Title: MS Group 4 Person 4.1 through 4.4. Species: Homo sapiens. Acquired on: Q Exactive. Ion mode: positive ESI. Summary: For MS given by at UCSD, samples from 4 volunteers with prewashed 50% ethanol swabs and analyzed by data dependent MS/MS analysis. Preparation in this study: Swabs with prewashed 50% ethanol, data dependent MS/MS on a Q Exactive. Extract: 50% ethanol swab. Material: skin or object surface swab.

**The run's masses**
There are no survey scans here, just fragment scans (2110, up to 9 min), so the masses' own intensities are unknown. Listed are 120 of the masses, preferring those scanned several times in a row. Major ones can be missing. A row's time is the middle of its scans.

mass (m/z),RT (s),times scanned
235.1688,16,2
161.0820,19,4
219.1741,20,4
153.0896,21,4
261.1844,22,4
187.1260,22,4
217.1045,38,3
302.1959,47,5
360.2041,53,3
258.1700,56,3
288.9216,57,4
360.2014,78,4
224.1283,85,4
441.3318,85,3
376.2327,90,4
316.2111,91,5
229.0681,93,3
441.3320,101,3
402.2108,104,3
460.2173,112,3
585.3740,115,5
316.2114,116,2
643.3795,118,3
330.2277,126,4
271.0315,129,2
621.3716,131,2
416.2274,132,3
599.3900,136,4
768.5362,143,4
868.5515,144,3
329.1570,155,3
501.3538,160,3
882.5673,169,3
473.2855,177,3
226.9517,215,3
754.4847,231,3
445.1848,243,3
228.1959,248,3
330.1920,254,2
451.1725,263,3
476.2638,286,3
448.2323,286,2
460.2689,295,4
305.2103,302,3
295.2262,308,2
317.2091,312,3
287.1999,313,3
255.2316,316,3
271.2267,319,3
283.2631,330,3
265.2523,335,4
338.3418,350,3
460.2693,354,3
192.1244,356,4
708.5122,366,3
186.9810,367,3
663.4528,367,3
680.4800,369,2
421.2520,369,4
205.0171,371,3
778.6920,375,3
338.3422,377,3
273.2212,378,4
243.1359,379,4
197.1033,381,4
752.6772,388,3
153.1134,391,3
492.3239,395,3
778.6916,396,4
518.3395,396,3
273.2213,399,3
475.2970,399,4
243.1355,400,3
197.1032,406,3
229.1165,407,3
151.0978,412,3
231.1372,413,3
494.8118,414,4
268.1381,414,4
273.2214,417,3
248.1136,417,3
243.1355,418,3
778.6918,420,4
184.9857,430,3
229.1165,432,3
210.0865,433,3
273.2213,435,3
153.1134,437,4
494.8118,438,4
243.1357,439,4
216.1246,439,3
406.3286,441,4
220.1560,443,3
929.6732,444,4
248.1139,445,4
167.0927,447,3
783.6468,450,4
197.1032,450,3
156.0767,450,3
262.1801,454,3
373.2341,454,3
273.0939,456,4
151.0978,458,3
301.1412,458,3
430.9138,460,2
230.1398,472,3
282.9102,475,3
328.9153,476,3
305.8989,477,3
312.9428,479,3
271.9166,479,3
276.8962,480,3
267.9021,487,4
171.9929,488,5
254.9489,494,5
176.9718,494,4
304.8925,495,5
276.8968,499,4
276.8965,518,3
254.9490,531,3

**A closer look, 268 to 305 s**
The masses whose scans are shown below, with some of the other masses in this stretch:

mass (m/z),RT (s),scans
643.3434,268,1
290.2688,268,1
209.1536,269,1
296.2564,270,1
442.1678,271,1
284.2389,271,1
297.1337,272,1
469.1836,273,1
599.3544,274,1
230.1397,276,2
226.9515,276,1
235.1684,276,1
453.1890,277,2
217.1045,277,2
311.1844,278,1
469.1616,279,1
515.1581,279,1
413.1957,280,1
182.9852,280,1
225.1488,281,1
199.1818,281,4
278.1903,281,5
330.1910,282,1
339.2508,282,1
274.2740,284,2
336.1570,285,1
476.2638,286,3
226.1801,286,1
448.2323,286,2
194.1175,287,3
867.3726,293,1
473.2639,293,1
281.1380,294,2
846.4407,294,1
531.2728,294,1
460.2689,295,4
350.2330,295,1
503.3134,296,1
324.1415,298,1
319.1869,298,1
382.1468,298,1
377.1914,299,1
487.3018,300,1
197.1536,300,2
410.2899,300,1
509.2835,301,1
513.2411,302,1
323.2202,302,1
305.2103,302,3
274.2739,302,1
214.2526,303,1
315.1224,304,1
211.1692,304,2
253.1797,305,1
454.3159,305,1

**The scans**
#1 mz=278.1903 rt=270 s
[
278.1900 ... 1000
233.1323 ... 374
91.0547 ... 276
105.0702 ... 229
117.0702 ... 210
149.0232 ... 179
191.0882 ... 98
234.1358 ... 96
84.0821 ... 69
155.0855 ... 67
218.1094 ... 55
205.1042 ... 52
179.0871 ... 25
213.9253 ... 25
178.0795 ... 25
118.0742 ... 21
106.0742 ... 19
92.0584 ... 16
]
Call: Ion formula C20H24N+; adduct and structure open. This scan alone may not settle the call.
Peak formulas, by exact mass: 91.0547: C7H7+; 105.0702: C8H9+; 117.0702: C9H9+; 155.0855: C12H11+; 218.1094: C17H14+•; 233.1323: C18H17+ (loss of C2H7N); 278.1900: precursor

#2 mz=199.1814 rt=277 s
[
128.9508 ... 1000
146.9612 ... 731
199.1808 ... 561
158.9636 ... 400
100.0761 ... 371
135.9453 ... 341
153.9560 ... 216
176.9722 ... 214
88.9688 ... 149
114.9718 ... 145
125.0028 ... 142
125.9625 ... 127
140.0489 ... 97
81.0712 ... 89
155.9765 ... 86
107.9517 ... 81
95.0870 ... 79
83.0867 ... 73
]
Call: Tentative composition C11H23N2O+. The call may need more than this one scan. Much of the strong signal is not assigned to this ion.

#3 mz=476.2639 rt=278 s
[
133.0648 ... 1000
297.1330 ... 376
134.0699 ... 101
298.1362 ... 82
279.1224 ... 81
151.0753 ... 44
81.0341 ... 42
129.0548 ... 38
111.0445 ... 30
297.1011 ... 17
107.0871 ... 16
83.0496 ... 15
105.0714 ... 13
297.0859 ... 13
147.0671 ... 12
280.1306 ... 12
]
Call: Tentative composition C26H38NO7+.
Peak formulas, by exact mass: 81.0341: C5H5O+; 133.0648: C9H9O+; 151.0753: C9H11O2+; 279.1224: C15H19O5+; 297.1330: C15H21O6+

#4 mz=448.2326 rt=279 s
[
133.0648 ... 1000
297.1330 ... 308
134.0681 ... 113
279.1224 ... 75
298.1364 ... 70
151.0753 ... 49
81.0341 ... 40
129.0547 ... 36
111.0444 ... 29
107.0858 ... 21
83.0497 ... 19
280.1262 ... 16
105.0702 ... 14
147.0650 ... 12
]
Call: Ion C24H34NO7+, likely [M+NH4]+ of C24H30O7; structure open. Class: Benzene and substituted derivatives.
Peak formulas, by exact mass: 81.0341: C5H5O+; 133.0648: C9H9O+; 151.0753: C9H11O2+; 279.1224: C15H19O5+; 297.1330: C15H21O6+

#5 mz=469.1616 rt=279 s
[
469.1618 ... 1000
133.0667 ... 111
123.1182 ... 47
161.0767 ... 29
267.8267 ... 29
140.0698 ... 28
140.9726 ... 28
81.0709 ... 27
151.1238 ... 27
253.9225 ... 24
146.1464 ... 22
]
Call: Tentative composition C24H30KO7+. Another ion of the same compound would help confirm this.

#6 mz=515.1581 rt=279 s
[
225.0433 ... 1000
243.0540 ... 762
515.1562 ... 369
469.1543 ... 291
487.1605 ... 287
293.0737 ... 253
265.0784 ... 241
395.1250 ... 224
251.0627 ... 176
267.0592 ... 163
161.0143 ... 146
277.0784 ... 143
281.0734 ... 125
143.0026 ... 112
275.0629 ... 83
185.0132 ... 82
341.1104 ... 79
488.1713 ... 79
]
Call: Neutral losses: CH2O2 to 469.1543.

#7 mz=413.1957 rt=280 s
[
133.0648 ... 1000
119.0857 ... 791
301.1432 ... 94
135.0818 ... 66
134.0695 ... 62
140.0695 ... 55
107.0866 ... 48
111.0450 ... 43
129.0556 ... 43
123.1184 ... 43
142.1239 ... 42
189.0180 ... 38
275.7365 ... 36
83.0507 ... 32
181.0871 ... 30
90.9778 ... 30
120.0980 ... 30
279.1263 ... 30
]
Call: Ion C24H29O6+, likely [M+H]+ of C24H28O6; structure open.
Peak formulas, by exact mass: 107.0866: C8H11+; 111.0450: C6H7O2+; 119.0857: C9H11+; 129.0556: C6H9O3+; 133.0648: C9H9O+; 135.0818: C9H11O+; 301.1432: C18H21O4+

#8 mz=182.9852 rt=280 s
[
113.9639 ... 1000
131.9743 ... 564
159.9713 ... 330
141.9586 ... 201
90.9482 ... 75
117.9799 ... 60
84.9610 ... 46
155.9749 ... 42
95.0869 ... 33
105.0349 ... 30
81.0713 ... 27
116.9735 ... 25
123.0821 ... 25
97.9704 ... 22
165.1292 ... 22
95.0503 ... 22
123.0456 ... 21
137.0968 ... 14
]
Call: Likely inorganic or metal-containing ion.

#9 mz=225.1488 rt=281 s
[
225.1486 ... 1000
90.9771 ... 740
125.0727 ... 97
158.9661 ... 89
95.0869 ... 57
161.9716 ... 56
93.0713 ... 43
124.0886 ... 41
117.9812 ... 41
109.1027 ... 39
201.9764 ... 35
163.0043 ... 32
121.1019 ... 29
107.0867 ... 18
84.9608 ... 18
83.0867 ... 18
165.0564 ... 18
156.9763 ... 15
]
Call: Tentative composition C13H21O3+. The call may need more than this one scan.

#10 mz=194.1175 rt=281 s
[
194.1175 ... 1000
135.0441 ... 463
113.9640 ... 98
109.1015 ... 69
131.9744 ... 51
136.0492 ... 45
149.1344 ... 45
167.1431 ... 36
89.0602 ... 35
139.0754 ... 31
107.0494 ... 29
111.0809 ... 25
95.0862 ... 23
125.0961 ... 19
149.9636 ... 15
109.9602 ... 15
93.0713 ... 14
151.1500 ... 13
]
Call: Ion formula C11H16NO2+; adduct and structure open.
Chance of each structure for C11H16NO2 [M]+: (4-carboxyphenyl)methyl-trimethylazanium, C[N+](C)(C)Cc1ccc(C(=O)O)cc1: 0.12; something else: 0.88
Peak formulas, by exact mass: 95.0862: C7H11+ (loss of C4H5NO2); 107.0494: C7H7O+ (loss of C4H9NO); 109.1015: C8H13+ (loss of C3H3NO2); 111.0809: C7H11O+ (loss of C4H5NO); 125.0961: C8H13O+ (loss of C3H3NO); 135.0441: C8H7O2+ (loss of C3H9N); 139.0754: C8H11O2+ (loss of C3H5N); 194.1175: precursor

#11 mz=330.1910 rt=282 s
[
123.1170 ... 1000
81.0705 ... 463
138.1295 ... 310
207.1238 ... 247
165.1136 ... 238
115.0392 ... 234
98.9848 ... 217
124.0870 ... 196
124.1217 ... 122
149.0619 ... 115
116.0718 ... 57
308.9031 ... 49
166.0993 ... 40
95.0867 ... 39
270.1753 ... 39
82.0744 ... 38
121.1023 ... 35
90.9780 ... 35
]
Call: By mass alone: 124.0870 C6H10N3+, 123.1170 C9H15+, 115.0392 C5H7O3+, 81.0705 C6H9+.

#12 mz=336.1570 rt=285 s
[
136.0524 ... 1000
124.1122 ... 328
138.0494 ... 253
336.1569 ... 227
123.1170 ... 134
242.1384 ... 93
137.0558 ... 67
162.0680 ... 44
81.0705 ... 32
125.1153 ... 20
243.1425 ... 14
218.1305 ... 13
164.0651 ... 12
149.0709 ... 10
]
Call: Tentative composition C15H27ClNO5+.
Chance of each structure for C15H26ClNO5 [M+H]+: CC1(C)CC(OC(=O)CCC(=O)O)CC(C)(C)N1OCCCl (in silico): 0.15; something else: 0.85
Peak formulas, by exact mass: 123.1170: C9H15+; 124.1122: C8H14N+; 136.0524: C5H11ClNO+; 162.0680: C7H13ClNO+; 242.1384: C12H20NO4+ (loss of C3H7ClO); 336.1569: precursor

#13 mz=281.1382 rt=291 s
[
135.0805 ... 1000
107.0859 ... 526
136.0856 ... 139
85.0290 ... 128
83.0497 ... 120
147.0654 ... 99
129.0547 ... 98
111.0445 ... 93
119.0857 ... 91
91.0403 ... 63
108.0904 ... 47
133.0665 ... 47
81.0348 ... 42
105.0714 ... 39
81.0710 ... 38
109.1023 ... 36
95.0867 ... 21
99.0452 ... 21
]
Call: Ion formula C15H21O5+; adduct and structure open.
Chance of each structure for C15H22O6 [M+H-H2O]+: Cc1ccc(C2OC(CO)C(O)C(C(O)CO)O2)cc1C: 0.09; Cc1ccc(C2OCC(O)C(C(O)C(O)CO)O2)c(C)c1: 0.05; something else: 0.86
Peak formulas, by exact mass: 83.0497: C5H7O+; 85.0290: C4H5O2+; 107.0859: C8H11+; 111.0445: C6H7O2+; 119.0857: C9H11+; 129.0547: C6H9O3+; 135.0805: C9H11O+; 147.0654: C6H11O4+

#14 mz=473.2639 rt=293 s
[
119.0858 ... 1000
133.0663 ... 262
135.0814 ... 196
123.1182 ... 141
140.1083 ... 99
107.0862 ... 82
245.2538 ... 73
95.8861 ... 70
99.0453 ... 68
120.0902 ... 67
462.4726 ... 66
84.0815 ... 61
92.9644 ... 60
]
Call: By mass alone: 135.0814 C9H11O+, 119.0858 C9H11+, 107.0862 C8H11+, 84.0815 C5H10N+.

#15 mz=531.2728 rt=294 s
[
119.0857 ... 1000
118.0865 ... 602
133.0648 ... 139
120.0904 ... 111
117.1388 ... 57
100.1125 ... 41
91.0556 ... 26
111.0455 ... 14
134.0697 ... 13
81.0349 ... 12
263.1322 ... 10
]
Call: By mass alone: 119.0857 C9H11+, 118.0865 C5H12NO2+, 117.1388 C6H17N2+.

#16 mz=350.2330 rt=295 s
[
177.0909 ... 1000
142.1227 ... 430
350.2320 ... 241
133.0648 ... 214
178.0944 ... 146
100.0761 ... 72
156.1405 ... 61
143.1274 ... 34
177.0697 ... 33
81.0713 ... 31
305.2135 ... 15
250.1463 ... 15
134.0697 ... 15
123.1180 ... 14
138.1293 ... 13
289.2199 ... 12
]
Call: Formula candidates: C20H32NO4+ 0.85. Under C20H32NO4+: peaks explained: 177.0909 C11H13O2+, 142.1227 C8H16NO+, 133.0648 C9H9O+, 100.0761 C5H10NO+.

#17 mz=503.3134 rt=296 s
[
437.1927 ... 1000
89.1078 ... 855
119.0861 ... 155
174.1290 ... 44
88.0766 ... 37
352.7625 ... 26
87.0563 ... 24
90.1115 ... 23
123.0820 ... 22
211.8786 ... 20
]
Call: By mass alone: 119.0861 C9H11+, 89.1078 C4H13N2+.

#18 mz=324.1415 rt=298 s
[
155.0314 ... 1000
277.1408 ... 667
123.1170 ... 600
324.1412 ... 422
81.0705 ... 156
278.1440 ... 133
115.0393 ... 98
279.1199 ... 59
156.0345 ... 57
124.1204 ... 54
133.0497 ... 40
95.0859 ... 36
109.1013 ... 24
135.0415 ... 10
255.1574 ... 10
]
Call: Ion C14H23NNaO6+, likely [M+Na]+ of C14H23NO6; structure open. Class: Fatty Acyls.
Peak formulas, by exact mass: 81.0705: C6H9+; 115.0393: C5H7O3+; 123.1170: C9H15+; 155.0314: C5H8NaO4+; 279.1199: C13H20NaO5+ (loss of CH3NO); 324.1412: precursor

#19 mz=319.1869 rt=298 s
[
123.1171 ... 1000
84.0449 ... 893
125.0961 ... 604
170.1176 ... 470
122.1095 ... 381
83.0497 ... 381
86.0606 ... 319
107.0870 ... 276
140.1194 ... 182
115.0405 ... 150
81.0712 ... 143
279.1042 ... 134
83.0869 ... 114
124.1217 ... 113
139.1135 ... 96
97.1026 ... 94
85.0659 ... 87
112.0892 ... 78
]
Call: Appears at about the same time as scan 18, and the two masses fit one molecule, C14H23NO6, as [M+Na]+ there and [M+NH4]+ here. The ion is then C14H27N2O6+.
Peak formulas, by exact mass: 83.0497: C5H7O+; 84.0449: C4H6NO+; 85.0659: C5H9O+; 86.0606: C4H8NO+; 123.1171: C9H15+; 125.0961: C8H13O+; 170.1176: C9H16NO2+

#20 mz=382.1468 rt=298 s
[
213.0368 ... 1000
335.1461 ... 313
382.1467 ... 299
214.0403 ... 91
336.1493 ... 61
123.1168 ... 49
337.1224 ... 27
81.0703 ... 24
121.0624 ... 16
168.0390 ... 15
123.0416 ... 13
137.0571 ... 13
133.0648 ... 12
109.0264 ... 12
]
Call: Tentative composition C16H25NNaO8+.
Peak formulas, by exact mass: 123.1168: C9H15+; 213.0368: C7H10NaO6+; 382.1467: precursor

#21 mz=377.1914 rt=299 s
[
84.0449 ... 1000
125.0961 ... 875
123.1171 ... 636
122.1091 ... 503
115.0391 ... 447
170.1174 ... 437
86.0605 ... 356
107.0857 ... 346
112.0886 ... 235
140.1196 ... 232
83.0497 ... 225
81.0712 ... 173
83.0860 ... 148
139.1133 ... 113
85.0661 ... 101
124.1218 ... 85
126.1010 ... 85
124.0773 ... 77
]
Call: Tentative composition C16H29N2O8+. The call may need more than this one scan.
Peak formulas, by exact mass: 83.0497: C5H7O+; 83.0860: C6H11+; 84.0449: C4H6NO+; 86.0605: C4H8NO+; 107.0857: C8H11+; 115.0391: C5H7O3+; 123.1171: C9H15+; 125.0961: C8H13O+; 170.1174: C9H16NO2+

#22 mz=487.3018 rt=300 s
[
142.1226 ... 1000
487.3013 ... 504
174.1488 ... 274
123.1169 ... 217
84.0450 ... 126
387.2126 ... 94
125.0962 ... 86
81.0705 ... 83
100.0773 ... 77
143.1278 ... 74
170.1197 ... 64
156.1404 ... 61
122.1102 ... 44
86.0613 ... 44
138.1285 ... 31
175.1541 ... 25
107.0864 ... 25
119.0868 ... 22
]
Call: By mass alone: 123.1169 C9H15+, 84.0450 C4H6NO+, 81.0705 C6H9+. Formula candidates: C24H43N2O8+ 0.25.

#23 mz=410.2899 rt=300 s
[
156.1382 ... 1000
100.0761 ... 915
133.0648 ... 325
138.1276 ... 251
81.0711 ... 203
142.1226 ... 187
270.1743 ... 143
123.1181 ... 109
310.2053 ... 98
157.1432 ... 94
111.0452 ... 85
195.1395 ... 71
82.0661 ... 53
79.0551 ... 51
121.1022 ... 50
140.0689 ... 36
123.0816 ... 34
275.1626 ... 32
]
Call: By mass alone: 138.1276 C9H16N+, 121.1022 C9H13+, 100.0761 C5H10NO+, 82.0661 C5H8N+, 79.0551 C6H7+.

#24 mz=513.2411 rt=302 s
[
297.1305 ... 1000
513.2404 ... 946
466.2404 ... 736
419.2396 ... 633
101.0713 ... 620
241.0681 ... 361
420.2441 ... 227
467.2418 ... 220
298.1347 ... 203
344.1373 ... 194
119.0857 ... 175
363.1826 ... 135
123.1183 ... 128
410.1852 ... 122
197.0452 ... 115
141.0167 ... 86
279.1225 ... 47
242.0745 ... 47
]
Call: By mass alone: 119.0857 C9H11+, 101.0713 C4H9N2O+.

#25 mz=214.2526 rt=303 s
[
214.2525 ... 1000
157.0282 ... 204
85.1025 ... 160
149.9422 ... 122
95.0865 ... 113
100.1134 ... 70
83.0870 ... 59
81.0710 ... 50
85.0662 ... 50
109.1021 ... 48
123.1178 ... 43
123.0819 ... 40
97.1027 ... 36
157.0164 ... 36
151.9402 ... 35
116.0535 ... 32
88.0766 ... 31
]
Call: Tentative composition C14H32N+.

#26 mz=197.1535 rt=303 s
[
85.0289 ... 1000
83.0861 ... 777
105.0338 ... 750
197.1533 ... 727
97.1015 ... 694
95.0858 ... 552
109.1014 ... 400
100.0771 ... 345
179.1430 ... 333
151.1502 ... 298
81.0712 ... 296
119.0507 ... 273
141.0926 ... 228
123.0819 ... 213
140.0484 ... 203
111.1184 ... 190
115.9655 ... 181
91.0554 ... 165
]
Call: Ion formula C12H21O2+; adduct and structure open.
Peak formulas, by exact mass: 83.0861: C6H11+; 85.0289: C4H5O2+; 91.0554: C7H7+; 95.0858: C7H11+; 97.1015: C7H13+; 109.1014: C8H13+ (loss of C4H8O2); 179.1430: C12H19O+ (loss of H2O); 197.1533: precursor

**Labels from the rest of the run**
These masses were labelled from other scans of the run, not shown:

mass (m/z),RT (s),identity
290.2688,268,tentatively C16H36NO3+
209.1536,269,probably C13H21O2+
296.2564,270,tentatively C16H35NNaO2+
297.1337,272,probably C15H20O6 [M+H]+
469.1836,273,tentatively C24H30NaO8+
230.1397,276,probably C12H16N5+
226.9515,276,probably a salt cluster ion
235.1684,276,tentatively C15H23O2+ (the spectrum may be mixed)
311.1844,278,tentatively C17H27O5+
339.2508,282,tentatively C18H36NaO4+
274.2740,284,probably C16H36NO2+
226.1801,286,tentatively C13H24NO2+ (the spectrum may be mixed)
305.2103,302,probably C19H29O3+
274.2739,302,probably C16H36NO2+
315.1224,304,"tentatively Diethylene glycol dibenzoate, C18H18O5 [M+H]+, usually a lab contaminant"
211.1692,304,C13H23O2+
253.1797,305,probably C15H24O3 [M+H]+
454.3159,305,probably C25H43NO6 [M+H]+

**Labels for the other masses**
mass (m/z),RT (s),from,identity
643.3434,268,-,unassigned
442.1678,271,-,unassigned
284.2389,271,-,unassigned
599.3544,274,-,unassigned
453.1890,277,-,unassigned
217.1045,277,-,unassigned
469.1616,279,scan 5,tentatively C24H30KO7+
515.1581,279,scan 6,unassigned
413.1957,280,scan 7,probably C24H28O6 [M+H]+
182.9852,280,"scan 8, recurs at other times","probably an inorganic or metal-containing ion (perhaps background, or a peak's tail)"
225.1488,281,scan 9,tentatively C13H21O3+
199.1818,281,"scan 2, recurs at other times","tentatively C11H23N2O+ (the spectrum may be mixed) (perhaps background, or a peak's tail)"
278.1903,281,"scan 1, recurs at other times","probably C20H24N+ (perhaps background, or a peak's tail)"
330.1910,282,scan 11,unassigned
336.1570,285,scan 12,tentatively C15H27ClNO5+
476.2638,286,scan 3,tentatively C26H38NO7+
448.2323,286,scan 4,probably C24H30O7 [M+NH4]+
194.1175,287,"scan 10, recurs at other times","C11H16NO2+ (perhaps background, or a peak's tail)"
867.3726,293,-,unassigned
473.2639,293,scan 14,unassigned
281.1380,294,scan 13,C15H21O5+
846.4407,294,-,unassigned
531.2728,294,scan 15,unassigned
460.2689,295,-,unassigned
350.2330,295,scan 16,unassigned
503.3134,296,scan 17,unassigned
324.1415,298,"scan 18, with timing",probably [M+Na]+ of the molecule that gives 319.1869 (C14H23NO6)
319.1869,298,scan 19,probably C14H23NO6 [M+NH4]+
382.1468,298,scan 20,tentatively C16H25NNaO8+
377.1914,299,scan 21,tentatively C16H29N2O8+
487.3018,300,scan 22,unassigned
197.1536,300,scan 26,C12H21O2+
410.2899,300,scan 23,unassigned
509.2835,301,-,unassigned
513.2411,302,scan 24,unassigned
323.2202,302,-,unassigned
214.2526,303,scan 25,tentatively C14H32N+

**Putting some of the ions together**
- At 298 s, 2 masses probably come from one molecule, C14H23NO6: 319.1869 [M+NH4]+ and 324.1415 [M+Na]+.